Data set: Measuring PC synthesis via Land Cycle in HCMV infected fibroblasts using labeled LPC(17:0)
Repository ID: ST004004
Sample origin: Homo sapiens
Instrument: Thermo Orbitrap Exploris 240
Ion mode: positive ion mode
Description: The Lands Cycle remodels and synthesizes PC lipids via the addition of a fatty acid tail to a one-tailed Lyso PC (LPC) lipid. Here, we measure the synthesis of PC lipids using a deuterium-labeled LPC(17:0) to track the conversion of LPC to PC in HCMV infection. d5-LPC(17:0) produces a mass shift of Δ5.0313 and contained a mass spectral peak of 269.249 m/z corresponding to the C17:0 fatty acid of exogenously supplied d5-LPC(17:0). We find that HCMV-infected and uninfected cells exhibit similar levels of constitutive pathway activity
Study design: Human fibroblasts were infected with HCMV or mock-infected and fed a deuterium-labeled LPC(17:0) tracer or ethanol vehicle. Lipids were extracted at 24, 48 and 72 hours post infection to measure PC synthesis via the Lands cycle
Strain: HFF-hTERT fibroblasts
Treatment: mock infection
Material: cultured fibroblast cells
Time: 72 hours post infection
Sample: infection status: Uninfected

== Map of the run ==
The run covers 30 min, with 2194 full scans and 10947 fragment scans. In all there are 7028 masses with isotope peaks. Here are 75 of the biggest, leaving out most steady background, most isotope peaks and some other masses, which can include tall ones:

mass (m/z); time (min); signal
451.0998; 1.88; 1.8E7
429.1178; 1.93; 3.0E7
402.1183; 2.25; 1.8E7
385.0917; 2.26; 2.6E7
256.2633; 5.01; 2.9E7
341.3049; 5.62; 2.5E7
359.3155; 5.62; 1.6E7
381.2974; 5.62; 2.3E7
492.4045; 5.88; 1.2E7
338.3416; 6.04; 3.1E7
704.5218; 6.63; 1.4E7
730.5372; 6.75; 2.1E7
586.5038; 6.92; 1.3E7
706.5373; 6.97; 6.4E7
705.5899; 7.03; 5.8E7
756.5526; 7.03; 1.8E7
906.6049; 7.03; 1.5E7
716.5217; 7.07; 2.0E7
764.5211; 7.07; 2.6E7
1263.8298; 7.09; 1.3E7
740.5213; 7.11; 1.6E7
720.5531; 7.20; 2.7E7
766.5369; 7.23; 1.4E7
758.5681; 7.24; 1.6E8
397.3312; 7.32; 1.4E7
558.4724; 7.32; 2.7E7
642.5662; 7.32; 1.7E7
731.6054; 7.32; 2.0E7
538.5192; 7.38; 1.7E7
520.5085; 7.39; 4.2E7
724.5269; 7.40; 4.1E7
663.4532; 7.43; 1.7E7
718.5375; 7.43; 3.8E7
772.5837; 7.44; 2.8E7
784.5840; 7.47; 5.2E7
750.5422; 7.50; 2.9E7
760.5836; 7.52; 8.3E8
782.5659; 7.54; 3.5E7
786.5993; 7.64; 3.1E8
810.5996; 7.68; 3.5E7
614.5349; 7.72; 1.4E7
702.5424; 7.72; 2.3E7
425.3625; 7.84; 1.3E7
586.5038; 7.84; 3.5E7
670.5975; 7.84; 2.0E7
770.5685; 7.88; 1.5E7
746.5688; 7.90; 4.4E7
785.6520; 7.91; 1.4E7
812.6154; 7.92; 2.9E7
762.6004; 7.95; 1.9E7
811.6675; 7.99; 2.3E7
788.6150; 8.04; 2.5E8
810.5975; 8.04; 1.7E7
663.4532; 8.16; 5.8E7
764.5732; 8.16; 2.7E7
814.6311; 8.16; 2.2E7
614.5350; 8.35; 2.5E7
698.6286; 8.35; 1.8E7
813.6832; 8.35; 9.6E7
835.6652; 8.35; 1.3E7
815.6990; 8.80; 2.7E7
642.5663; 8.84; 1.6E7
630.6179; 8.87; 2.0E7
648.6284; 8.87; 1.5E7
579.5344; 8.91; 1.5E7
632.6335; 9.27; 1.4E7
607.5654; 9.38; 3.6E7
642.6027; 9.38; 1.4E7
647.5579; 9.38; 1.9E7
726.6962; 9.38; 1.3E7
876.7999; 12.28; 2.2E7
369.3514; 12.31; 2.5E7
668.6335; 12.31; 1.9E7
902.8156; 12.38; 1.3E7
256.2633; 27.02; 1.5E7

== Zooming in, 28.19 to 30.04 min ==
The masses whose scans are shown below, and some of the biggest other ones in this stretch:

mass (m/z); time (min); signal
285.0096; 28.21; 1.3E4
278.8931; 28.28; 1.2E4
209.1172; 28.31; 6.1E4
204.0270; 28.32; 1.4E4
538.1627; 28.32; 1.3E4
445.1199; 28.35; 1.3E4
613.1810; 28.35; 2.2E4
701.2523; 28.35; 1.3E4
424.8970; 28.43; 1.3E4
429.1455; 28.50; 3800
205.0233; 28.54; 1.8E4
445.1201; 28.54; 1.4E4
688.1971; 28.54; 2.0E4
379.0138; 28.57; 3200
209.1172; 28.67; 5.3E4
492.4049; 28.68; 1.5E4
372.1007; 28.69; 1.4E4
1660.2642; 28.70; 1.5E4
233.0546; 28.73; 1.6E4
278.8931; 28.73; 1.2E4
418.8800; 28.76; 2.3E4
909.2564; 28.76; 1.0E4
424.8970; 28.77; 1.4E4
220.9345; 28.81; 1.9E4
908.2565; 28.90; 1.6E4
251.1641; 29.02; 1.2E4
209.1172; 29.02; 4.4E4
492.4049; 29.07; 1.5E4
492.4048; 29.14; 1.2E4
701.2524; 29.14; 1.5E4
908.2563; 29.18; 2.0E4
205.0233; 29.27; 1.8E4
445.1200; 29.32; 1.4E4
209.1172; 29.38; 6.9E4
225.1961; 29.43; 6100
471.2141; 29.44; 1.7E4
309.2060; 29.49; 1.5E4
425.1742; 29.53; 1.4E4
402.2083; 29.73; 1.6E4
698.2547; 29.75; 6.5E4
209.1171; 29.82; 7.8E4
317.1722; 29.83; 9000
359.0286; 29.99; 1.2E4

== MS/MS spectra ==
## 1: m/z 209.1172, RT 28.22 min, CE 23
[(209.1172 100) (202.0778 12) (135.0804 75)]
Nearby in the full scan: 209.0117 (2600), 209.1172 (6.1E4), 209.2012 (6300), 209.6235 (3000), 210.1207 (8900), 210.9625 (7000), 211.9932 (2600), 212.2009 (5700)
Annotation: The ion is C12H17O3+. (p = 0.93).
Peak formulas, by exact mass: 209.1172 = C12H17O3+ (precursor) | 135.0804 = C9H11O+
Candidates for C12H16O3 [M+H]+, with the chance of each: ethyl 2-(4-methoxyphenyl)propanoate, CCOC(=O)C(C)c1ccc(OC)cc1: 0.13 | not listed: 0.87

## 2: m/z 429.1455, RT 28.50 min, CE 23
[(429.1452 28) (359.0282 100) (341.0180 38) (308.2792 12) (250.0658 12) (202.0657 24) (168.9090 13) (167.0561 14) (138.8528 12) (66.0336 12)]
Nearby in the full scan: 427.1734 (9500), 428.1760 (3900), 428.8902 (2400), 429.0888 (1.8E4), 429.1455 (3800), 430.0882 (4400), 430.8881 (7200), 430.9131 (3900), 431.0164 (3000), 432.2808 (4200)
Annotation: No formula scored well. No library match. The spectrum may be mixed.

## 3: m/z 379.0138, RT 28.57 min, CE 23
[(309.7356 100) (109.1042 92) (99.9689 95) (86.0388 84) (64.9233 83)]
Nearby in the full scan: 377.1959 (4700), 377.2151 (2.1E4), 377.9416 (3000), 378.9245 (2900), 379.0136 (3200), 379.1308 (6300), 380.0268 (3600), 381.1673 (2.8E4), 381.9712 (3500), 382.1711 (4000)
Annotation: Reads as inorganic or metal-containing ion. (p = 0.65) The spectrum may be mixed.

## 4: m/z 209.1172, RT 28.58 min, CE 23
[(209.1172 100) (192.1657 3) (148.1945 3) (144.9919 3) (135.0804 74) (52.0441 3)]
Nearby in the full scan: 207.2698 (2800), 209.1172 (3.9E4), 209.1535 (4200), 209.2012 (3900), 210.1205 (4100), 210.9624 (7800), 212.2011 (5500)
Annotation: The ion is C12H17O3+. (p = 0.98).
Peak formulas, by exact mass: 209.1172 = C12H17O3+ (precursor) | 135.0804 = C9H11O+

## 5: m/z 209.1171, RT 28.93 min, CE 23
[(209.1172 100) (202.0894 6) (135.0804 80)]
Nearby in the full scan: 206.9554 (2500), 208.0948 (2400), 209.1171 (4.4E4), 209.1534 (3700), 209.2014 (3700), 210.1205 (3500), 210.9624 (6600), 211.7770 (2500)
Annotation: The ion is C12H17O3+. (p = 0.92).
Peak formulas, by exact mass: 209.1172 = C12H17O3+ (precursor) | 135.0804 = C9H11O+
Candidates for C12H16O3 [M+H]+, with the chance of each: ethyl 2-(4-methoxyphenyl)propanoate, CCOC(=O)C(C)c1ccc(OC)cc1: 0.12 | not listed: 0.88

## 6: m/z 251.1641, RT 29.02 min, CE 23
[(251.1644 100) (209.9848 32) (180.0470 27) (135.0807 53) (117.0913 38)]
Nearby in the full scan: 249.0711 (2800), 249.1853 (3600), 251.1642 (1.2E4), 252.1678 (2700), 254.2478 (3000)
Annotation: The ion is C15H23O3+. (p = 0.96).
Peak formulas, by exact mass: 251.1644 = C15H23O3+ (precursor) | 135.0807 = C9H11O+ | 117.0913 = C6H13O2+

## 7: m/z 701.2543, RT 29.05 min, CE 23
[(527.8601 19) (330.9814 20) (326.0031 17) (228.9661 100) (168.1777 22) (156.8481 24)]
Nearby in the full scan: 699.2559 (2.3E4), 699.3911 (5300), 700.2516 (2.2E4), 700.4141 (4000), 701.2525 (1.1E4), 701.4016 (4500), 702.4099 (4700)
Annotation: Ranked ion formulas (unconfirmed): C35H40ClF2N4O7+, score 0.84. The first would be C35H39ClF2N4O7 as [M+H]+. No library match.

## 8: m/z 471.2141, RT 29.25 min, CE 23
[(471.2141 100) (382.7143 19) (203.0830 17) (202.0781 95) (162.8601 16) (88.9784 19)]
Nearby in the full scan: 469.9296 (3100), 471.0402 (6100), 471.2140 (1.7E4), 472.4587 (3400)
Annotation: Ion formula probably C25H36KO6+. (p = 0.54).
Peak formulas, by exact mass: 471.2141 = C25H36KO6+ (precursor) | 202.0781 = C16H10+• | 88.9784 = C4H2K+

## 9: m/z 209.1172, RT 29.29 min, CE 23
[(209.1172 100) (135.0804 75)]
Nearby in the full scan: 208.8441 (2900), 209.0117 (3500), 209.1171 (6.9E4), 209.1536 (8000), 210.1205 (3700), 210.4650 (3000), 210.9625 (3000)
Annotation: The ion is C12H17O3+. (p = 0.92).
Peak formulas, by exact mass: 209.1172 = C12H17O3+ (precursor) | 135.0804 = C9H11O+
Candidates for C12H16O3 [M+H]+, with the chance of each: ethyl 2-(4-methoxyphenyl)propanoate, CCOC(=O)C(C)c1ccc(OC)cc1: 0.12 | not listed: 0.88

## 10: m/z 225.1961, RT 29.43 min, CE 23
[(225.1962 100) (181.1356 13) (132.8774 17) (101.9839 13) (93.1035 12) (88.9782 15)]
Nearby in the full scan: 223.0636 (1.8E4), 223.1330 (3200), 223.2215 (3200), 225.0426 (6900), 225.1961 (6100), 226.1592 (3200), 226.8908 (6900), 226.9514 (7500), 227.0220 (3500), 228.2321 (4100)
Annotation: Ion formula probably C13H25N2O+. The spectrum may be mixed.

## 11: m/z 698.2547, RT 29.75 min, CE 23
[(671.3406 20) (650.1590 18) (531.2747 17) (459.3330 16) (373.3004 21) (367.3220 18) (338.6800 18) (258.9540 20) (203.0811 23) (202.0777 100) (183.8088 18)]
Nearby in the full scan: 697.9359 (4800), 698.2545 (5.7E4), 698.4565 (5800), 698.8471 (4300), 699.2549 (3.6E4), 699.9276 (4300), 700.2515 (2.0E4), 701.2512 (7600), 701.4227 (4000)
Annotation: Ranked ion formulas (unconfirmed): C30H46NNaO14P+, score 0.08. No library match.

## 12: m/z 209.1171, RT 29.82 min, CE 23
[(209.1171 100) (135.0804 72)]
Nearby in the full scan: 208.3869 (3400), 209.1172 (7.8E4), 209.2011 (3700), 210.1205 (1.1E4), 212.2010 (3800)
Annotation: The ion is C12H17O3+. (p = 0.98).
Peak formulas, by exact mass: 209.1171 = C12H17O3+ (precursor) | 135.0804 = C9H11O+

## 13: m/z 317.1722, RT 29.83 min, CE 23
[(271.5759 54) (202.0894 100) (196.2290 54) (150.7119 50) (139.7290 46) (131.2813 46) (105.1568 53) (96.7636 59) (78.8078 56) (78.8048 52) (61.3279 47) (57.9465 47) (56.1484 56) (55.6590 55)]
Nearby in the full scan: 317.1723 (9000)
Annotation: Ion formula probably C17H26NaO4+. This ion alone may not settle the call. Much of the strong signal is not assigned to this ion.

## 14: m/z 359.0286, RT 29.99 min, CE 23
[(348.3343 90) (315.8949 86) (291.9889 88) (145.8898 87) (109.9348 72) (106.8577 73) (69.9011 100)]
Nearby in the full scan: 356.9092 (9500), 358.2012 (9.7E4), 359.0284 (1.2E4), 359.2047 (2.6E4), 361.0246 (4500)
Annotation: Reads as inorganic or metal-containing ion. (p = 0.65) The spectrum may be mixed.

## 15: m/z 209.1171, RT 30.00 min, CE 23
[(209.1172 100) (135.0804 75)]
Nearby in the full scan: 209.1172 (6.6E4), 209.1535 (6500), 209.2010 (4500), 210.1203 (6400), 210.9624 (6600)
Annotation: The ion is C12H17O3+. (p = 0.98).
Peak formulas, by exact mass: 209.1172 = C12H17O3+ (precursor) | 135.0804 = C9H11O+

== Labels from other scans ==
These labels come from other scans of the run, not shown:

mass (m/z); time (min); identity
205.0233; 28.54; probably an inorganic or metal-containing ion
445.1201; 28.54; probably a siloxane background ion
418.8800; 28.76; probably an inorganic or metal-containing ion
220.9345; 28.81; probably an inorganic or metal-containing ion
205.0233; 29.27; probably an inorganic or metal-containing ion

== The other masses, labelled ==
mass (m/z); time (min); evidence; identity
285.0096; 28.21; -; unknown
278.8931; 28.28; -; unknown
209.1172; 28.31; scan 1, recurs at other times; C12H17O3+ (perhaps background, or a peak's tail)
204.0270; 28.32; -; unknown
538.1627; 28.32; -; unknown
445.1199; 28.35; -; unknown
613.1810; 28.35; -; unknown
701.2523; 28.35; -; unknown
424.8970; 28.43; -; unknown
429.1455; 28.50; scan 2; unknown
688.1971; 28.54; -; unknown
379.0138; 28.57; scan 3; probably an inorganic or metal-containing ion
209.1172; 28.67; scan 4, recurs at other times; C12H17O3+ (perhaps background, or a peak's tail)
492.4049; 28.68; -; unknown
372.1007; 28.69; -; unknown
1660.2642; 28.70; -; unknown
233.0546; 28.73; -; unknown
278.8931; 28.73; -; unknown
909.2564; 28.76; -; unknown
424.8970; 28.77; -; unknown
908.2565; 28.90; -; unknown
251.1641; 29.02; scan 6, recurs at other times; C15H23O3+ (perhaps background, or a peak's tail)
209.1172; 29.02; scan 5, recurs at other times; C12H17O3+ (perhaps background, or a peak's tail)
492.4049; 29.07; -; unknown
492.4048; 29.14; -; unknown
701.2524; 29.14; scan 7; unknown
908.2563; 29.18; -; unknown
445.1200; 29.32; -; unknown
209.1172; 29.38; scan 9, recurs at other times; C12H17O3+ (perhaps background, or a peak's tail)
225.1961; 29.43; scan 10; tentatively C13H25N2O+ (the spectrum may be mixed)
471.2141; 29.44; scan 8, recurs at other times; tentatively C25H36KO6+ (perhaps background, or a peak's tail)
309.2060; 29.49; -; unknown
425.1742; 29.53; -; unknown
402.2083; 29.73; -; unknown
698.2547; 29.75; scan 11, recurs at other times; unknown (perhaps background, or a peak's tail)
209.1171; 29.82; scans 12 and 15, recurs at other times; C12H17O3+ (perhaps background, or a peak's tail)
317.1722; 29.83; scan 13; tentatively C17H26NaO4+ (the spectrum may be mixed)
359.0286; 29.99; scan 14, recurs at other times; probably an inorganic or metal-containing ion (perhaps background, or a peak's tail)